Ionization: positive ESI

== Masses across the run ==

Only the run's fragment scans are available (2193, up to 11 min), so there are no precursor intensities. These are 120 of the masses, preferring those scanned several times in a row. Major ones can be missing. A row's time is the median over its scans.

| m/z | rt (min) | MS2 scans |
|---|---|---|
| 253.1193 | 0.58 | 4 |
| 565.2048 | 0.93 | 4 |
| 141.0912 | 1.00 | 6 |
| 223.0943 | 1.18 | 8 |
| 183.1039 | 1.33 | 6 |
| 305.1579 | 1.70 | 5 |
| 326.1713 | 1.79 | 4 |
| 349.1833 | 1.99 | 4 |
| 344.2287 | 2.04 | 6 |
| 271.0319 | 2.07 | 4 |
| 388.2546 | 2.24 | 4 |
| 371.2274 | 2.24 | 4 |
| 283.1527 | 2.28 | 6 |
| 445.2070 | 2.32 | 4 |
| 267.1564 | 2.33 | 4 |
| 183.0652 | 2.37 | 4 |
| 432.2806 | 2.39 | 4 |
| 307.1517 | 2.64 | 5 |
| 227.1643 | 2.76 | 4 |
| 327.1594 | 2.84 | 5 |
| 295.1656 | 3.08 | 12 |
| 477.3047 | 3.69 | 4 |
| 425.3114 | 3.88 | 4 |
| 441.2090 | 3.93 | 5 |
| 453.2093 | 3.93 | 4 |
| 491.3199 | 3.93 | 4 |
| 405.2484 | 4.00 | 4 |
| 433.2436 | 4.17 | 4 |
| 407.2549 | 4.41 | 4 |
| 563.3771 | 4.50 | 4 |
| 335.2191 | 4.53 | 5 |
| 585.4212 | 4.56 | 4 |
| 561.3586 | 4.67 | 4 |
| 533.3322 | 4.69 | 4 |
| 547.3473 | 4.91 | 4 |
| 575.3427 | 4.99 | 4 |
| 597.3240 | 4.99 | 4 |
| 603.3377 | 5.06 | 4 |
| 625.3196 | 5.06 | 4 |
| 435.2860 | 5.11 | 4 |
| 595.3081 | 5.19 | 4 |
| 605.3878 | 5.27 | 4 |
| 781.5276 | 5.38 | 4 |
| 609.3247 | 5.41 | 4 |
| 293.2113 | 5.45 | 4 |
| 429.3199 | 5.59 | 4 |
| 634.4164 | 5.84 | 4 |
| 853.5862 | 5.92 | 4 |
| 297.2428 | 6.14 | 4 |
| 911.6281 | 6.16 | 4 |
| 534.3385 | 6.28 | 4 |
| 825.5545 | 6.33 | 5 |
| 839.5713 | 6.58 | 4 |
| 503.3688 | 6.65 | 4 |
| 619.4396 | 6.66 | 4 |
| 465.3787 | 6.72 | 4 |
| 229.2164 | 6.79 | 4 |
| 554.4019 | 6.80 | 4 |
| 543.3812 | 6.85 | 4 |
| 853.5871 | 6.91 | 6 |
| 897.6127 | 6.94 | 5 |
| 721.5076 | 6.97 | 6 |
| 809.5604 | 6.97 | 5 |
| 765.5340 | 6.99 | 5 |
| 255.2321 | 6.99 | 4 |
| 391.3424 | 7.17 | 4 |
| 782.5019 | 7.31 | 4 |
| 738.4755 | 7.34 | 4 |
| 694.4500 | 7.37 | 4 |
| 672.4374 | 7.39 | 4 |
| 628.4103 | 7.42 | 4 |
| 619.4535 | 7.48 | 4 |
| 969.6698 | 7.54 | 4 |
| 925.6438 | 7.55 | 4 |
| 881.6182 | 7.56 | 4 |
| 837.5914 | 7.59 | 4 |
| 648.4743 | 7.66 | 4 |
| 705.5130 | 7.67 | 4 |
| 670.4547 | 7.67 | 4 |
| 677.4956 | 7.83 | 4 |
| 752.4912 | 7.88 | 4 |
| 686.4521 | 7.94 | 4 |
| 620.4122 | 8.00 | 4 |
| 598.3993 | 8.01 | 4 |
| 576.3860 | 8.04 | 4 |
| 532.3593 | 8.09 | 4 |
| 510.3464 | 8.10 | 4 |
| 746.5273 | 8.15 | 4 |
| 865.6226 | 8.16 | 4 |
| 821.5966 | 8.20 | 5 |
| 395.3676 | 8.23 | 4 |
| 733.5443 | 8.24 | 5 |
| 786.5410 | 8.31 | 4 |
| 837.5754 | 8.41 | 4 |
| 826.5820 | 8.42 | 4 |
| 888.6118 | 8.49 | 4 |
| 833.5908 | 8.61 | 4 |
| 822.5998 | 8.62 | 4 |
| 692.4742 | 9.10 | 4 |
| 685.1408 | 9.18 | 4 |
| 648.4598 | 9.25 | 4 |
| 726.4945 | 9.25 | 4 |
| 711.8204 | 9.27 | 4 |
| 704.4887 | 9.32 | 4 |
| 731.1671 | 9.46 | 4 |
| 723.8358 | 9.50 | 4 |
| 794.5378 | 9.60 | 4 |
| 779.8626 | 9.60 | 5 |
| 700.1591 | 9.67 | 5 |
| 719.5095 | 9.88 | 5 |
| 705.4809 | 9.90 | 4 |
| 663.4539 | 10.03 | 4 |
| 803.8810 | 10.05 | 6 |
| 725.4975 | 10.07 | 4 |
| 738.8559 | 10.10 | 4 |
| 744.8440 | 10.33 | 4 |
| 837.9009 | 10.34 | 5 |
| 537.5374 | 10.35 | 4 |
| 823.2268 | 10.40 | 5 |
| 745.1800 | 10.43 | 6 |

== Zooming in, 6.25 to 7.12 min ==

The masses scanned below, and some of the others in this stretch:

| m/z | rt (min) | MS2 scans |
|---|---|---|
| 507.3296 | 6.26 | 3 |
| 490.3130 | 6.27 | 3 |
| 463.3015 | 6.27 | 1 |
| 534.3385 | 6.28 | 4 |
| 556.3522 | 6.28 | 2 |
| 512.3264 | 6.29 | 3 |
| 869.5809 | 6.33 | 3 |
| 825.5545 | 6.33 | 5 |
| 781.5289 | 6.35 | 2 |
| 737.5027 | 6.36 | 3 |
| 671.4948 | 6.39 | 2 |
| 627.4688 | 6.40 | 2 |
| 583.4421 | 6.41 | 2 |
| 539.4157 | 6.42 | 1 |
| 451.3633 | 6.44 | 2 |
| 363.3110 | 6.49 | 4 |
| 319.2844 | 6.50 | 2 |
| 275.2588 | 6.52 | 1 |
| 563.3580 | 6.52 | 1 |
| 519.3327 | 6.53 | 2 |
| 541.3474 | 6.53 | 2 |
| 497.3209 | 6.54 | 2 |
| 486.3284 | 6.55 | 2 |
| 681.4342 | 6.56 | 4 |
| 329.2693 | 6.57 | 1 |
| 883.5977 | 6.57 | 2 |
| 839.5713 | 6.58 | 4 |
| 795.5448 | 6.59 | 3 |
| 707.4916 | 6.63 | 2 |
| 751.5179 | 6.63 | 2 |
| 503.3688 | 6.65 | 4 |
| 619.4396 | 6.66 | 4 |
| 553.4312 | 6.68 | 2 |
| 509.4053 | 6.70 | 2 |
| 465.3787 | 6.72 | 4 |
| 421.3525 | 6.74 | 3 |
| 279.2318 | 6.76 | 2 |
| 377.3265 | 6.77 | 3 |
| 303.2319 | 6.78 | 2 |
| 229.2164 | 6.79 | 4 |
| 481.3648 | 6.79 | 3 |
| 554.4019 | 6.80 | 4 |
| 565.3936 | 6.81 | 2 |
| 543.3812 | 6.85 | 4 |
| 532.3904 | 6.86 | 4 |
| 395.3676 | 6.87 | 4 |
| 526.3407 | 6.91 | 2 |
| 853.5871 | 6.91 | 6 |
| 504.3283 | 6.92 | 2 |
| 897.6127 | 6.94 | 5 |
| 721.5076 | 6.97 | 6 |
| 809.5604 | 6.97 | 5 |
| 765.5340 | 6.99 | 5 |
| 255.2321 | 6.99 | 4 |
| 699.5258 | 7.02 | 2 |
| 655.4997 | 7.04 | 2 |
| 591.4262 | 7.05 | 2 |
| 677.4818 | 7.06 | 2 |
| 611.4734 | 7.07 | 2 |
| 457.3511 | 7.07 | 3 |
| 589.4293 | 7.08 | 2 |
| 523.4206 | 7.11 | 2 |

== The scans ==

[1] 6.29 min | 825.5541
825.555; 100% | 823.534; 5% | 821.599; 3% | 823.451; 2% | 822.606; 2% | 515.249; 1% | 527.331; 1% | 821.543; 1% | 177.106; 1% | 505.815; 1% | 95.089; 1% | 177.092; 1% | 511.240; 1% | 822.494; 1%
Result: Tentative composition C40H82NaO15+. Another ion of the same compound would help confirm this.

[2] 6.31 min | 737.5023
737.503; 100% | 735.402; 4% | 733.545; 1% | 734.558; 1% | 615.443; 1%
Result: Ion formula C36H74NaO13+; adduct and structure open. Another ion of the same compound would help confirm this.

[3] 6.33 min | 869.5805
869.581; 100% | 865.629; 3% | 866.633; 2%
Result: Tentative composition C42H86NaO16+. Another ion of the same compound would help confirm this.

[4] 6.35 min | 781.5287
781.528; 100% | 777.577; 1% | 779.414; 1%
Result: Tentative composition C38H78NaO14+. Another ion of the same compound would help confirm this.

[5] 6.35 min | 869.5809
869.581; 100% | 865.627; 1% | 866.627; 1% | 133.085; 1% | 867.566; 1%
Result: Tentative composition C42H86NaO16+. Another ion of the same compound would help confirm this.

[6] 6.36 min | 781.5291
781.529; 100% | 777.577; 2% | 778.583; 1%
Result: Tentative composition C38H78NaO14+. Another ion of the same compound would help confirm this.

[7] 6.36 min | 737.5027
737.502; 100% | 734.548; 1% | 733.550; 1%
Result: Tentative composition C36H74NaO13+. A better scan would help confirm this.

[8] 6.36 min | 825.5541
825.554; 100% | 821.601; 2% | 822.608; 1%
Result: Tentative composition C40H82NaO15+. Another ion of the same compound would help confirm this.

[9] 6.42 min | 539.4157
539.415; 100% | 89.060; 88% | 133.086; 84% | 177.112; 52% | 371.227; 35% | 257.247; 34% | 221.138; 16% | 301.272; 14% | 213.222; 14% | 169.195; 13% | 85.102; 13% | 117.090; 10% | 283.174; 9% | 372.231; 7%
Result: Tentatively Octaethylene glycol monododecyl ether, CCCCCCCCCCCCOCCOCCOCCOCCOCCOCCOCCOCCO or a related isomer (C28H58O9, [M+H]+). (p = 0.51). Likely class: Organooxygen compounds.
Assigned peaks:
- m/z 85.102 C6H13+
- m/z 89.060 C4H9O2+
- m/z 117.090 C6H13O2+
- m/z 133.086 C6H13O3+
- m/z 169.195 C12H25+
- m/z 177.112 C8H17O4+
- m/z 213.222 C14H29O+
- m/z 221.138 C10H21O5+
- m/z 257.247 C16H33O2+
- m/z 371.227 C16H35O9+
- m/z 539.415 C28H59O9+ (precursor)

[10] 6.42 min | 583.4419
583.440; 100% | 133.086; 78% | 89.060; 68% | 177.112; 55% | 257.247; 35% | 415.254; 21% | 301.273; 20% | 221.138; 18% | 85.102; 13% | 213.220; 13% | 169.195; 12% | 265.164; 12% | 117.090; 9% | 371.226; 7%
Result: Tentatively Polidocanol, CCCCCCCCCCCCOCCOCCOCCOCCOCCOCCOCCOCCOCCO or a related isomer (C30H62O10, [M+H]+). (p = 0.58). Likely class: Organooxygen compounds.
Assigned peaks:
- m/z 85.102 C6H13+
- m/z 89.060 C4H9O2+
- m/z 133.086 C6H13O3+
- m/z 169.195 C12H25+
- m/z 177.112 C8H17O4+
- m/z 221.138 C10H21O5+
- m/z 257.247 C16H33O2+
- m/z 265.164 C12H25O6+
- m/z 301.273 C18H37O3+
- m/z 415.254 C18H39O10+
- m/z 583.440 C30H63O10+ (precursor)

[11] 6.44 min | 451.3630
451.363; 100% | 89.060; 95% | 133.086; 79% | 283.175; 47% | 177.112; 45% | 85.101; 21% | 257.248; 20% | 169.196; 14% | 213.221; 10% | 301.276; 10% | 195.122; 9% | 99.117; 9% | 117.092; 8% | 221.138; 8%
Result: Tentatively Hexaethylene glycol monododecyl ether, CCCCCCCCCCCCOCCOCCOCCOCCOCCOCCO or a related isomer (C24H50O7, [M+H]+). (p = 0.55). Likely class: Organooxygen compounds.
Assigned peaks:
- m/z 85.101 C6H13+
- m/z 99.117 C7H15+
- m/z 117.092 C6H13O2+
- m/z 169.196 C12H25+
- m/z 195.122 C8H19O5+
- m/z 213.221 C14H29O+
- m/z 257.248 C16H33O2+
- m/z 283.175 C12H27O7+
- m/z 451.363 C24H51O7+ (precursor)

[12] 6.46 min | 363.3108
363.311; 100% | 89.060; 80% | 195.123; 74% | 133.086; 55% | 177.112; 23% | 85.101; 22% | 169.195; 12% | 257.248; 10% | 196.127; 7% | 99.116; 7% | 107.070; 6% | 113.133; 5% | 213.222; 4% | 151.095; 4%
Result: Tentatively 3,6,9,12-Tetraoxatetracosan-1-ol, CCCCCCCCCCCCOCCOCCOCCOCCO or a related isomer (C20H42O5, [M+H]+). (p = 0.58). Likely class: Organooxygen compounds.
Assigned peaks:
- m/z 85.101 C6H13+
- m/z 107.070 C4H11O3+
- m/z 113.133 C8H17+
- m/z 169.195 C12H25+
- m/z 195.123 C8H19O5+
- m/z 213.222 C14H29O+
- m/z 257.248 C16H33O2+
- m/z 363.311 C20H43O5+ (precursor)
Possible structures for C20H42O5 [M+H]+ (probability):
- 3,6,9,12-Tetraoxatetracosan-1-ol, CCCCCCCCCCCCOCCOCCOCCOCCO 41%
- none of these 59%

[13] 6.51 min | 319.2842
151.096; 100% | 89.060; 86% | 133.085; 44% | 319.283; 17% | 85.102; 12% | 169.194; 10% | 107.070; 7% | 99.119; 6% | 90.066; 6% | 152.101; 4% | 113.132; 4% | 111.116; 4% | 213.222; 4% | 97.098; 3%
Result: Tentatively Triethylene Glycol Monododecyl Ether, CCCCCCCCCCCCOCCOCCOCCO or a related isomer (C18H38O4, [M+H]+). (p = 0.70). Likely class: Organooxygen compounds.
Assigned peaks:
- m/z 107.070 C4H11O3+
- m/z 113.132 C8H17+
- m/z 151.096 C6H15O4+
- m/z 169.194 C12H25+
- m/z 319.283 C18H39O4+ (precursor)

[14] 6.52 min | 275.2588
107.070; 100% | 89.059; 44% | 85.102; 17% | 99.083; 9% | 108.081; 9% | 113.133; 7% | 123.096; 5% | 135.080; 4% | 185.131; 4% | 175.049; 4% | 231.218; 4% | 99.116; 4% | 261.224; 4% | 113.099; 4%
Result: Tentative composition C16H35O3+. A better scan would help confirm this. (p = 0.68).
Assigned peaks:
- m/z 85.102 C6H13+
- m/z 107.070 C4H11O3+
- m/z 113.133 C8H17+
Possible structures for C16H34O3 [M+H]+ (probability):
- 2-(2-dodecoxyethoxy)ethanol, CCCCCCCCCCCCOCCOCCO 21%
- none of these 79%

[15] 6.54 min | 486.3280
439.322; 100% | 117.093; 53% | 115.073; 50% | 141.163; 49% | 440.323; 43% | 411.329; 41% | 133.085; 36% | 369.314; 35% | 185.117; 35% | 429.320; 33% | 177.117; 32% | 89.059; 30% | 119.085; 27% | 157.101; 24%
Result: Tentative composition C30H45O5+. What was isolated is the M+1 isotope of that ion.

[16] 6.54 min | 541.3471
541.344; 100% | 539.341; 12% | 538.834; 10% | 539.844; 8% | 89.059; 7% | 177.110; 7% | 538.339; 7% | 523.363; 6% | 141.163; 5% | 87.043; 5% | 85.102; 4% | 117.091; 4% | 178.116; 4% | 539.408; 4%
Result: Fragments with one fitting formula: 85.102 C6H13+.

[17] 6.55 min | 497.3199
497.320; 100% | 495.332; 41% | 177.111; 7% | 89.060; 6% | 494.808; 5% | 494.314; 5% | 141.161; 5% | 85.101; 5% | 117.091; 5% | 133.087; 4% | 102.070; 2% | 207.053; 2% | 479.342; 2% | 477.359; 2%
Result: Fragments with one fitting formula: 89.060 C4H9O2+, 85.101 C6H13+.

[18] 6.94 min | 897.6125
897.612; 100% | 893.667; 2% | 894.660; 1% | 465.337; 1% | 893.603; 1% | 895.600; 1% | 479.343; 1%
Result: Tentative composition C44H90NaO16+. Another ion of the same compound would help confirm this.

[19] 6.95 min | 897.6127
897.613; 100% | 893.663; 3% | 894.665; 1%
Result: Tentative composition C44H90NaO16+. Another ion of the same compound would help confirm this.

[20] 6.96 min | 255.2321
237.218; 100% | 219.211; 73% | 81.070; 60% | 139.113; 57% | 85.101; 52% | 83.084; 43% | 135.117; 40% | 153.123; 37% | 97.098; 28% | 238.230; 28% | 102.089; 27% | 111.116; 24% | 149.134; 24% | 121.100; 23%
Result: Ion formula C16H31O2+; adduct and structure open. (p = 1.00).
Assigned peaks:
- m/z 81.070 C6H9+
- m/z 85.101 C6H13+
- m/z 111.116 C8H15+
- m/z 121.100 C9H13+
- m/z 135.117 C10H15+
- m/z 139.113 C9H15O+
- m/z 219.211 C16H27+

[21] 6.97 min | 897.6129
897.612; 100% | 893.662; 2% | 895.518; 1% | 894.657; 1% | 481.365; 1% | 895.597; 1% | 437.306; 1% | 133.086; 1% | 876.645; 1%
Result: Tentative composition C44H90NaO16+. Another ion of the same compound would help confirm this.

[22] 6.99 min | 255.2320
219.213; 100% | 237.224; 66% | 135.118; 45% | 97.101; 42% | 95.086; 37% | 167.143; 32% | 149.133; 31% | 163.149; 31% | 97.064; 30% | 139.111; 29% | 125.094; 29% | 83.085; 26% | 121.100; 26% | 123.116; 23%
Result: Ion formula C16H31O2+; adduct and structure open. A better scan would help confirm this.

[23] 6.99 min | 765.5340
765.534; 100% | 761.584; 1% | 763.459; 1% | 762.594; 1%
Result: Ion formula C38H78NaO13+; adduct and structure open. Another ion of the same compound would help confirm this.

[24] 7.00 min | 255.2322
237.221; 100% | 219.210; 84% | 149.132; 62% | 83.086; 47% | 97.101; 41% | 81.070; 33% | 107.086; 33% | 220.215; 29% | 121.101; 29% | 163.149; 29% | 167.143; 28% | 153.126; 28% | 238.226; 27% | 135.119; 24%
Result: Ion formula C16H31O2+; adduct and structure open. A better scan would help confirm this.

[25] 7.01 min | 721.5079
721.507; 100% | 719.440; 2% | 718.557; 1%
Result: Ion formula C36H74NaO12+; adduct and structure open. Another ion of the same compound would help confirm this.

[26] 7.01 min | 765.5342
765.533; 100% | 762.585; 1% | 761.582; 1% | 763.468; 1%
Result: Tentative composition C38H78NaO13+. Another ion of the same compound would help confirm this.

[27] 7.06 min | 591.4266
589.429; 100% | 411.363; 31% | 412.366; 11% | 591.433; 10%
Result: C35H59O7+; most likely C35H58O7 as [M+H]+. No structure assigned. Some main peaks are unassigned, so the spectrum may be mixed.

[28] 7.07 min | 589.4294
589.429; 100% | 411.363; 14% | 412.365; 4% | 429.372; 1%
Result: Tentative composition C30H62NaO9+. Another ion of the same compound would help confirm this.

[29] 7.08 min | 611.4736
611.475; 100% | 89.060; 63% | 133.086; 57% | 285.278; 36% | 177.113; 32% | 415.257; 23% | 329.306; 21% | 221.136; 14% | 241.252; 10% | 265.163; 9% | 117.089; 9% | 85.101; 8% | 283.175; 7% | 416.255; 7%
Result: Likely CCCCCCCCCCCCCCOCCOCCOCCOCCOCCOCCOCCOCCOCCO or a close isomer (C32H66O10, [M+H]+). (p = 0.71). Likely class: Organooxygen compounds.
Assigned peaks:
- m/z 85.101 C6H13+
- m/z 89.060 C4H9O2+
- m/z 133.086 C6H13O3+
- m/z 177.113 C8H17O4+
- m/z 241.252 C16H33O+
- m/z 283.175 C12H27O7+
- m/z 285.278 C18H37O2+
- m/z 329.306 C20H41O3+
- m/z 611.475 C32H67O10+ (precursor)

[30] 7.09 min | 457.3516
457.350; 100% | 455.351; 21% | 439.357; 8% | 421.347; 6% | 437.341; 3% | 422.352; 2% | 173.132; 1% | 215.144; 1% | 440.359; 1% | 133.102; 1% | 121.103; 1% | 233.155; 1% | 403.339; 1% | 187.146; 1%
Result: Tentative composition C24H50NaO6+. Another ion of the same compound would help confirm this.

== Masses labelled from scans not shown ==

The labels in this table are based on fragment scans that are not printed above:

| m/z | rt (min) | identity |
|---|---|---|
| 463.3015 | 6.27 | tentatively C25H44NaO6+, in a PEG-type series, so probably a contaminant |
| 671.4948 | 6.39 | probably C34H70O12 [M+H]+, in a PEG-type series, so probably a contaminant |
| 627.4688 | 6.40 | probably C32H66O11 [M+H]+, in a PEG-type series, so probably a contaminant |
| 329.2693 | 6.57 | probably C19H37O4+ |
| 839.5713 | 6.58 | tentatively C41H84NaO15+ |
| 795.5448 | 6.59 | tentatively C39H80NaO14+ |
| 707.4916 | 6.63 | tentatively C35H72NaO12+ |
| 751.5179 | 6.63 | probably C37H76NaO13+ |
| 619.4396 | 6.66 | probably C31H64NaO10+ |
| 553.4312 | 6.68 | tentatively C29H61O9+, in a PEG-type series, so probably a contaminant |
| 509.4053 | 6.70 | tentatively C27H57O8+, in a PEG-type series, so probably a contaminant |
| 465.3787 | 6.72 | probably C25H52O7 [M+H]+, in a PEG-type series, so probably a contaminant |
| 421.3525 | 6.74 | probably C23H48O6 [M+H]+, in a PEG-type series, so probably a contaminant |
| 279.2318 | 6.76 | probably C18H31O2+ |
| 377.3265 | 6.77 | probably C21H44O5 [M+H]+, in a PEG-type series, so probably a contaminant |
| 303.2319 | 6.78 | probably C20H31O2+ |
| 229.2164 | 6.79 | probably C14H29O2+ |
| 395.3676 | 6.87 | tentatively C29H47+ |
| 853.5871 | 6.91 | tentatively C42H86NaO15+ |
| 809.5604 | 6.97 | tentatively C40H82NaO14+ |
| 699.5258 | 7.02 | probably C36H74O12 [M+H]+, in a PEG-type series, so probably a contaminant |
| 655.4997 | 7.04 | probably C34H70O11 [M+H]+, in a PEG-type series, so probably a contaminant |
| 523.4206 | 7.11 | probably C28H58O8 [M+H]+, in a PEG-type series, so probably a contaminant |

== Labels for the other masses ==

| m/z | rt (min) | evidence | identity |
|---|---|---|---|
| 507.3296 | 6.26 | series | probably a PEG-type polymer or detergent, one of a series 44.026 Da apart in neutral mass |
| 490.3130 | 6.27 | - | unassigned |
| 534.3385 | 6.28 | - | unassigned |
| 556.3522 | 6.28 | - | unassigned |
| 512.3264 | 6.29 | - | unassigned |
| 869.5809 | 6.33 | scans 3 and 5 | tentatively C42H86NaO16+, in a PEG-type series, so probably a contaminant |
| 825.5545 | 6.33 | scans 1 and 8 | tentatively C40H82NaO15+, in a PEG-type series, so probably a contaminant |
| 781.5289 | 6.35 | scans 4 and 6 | tentatively C38H78NaO14+, in a PEG-type series, so probably a contaminant |
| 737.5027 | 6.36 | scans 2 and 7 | probably C36H74NaO13+, in a PEG-type series, so probably a contaminant |
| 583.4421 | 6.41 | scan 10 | tentatively Polidocanol or an isomer, C30H62O10 [M+H]+, usually a lab contaminant |
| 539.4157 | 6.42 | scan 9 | tentatively Octaethylene glycol monododecyl ether or an isomer, C28H58O9 [M+H]+, usually a lab contaminant |
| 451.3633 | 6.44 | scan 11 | tentatively Hexaethylene glycol monododecyl ether or an isomer, C24H50O7 [M+H]+, usually a lab contaminant |
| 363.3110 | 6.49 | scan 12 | tentatively 3,6,9,12-Tetraoxatetracosan-1-ol or an isomer, C20H42O5 [M+H]+, usually a lab contaminant |
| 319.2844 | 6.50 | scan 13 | tentatively Triethylene Glycol Monododecyl Ether or an isomer, C18H38O4 [M+H]+, usually a lab contaminant |
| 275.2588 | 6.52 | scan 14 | tentatively C16H35O3+, in a PEG-type series, so probably a contaminant |
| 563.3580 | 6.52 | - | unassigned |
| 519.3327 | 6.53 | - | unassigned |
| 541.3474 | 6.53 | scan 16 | unassigned |
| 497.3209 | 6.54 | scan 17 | unassigned |
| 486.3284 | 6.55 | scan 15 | perhaps an isotope peak of C30H45O5+ |
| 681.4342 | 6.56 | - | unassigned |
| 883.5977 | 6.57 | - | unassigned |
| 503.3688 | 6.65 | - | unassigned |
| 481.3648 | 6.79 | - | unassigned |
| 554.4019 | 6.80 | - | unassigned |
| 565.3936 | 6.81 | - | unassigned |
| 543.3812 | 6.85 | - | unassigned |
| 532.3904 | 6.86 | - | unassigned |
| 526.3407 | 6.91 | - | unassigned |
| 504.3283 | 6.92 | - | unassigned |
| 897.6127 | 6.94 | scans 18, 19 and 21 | tentatively C44H90NaO16+ |
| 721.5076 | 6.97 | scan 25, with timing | probably [M+Na]+ of the molecule that gives 699.5258 (C36H74O12), in a PEG-type series, so probably a contaminant |
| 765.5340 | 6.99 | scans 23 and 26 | probably C38H78NaO13+ |
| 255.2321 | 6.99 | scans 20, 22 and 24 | C16H31O2+ |
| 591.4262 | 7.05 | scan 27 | probably C35H58O7 [M+H]+ (the spectrum may be mixed) |
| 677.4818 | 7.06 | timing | probably [M+Na]+ of the molecule that gives 655.4997 (C34H70O11), in a PEG-type series, so probably a contaminant |
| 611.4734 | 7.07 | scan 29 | likely CCCCCCCCCCCCCCOCCOCCOCCOCCOCCOCCOCCOCCOCCO or an isomer, C32H66O10 [M+H]+, usually a lab contaminant |
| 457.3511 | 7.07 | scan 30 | tentatively C24H50NaO6+ |
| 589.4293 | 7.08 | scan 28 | tentatively C30H62NaO9+ |

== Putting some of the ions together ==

- At 7.02 min, 2 masses probably come from one molecule, C36H74O12, in a PEG-type series, so probably a contaminant: 699.5258 [M+H]+ and 721.5076 [M+Na]+.
- At 7.04 min, 2 masses probably come from one molecule, C34H70O11, in a PEG-type series, so probably a contaminant: 655.4997 [M+H]+ and 677.4818 [M+Na]+.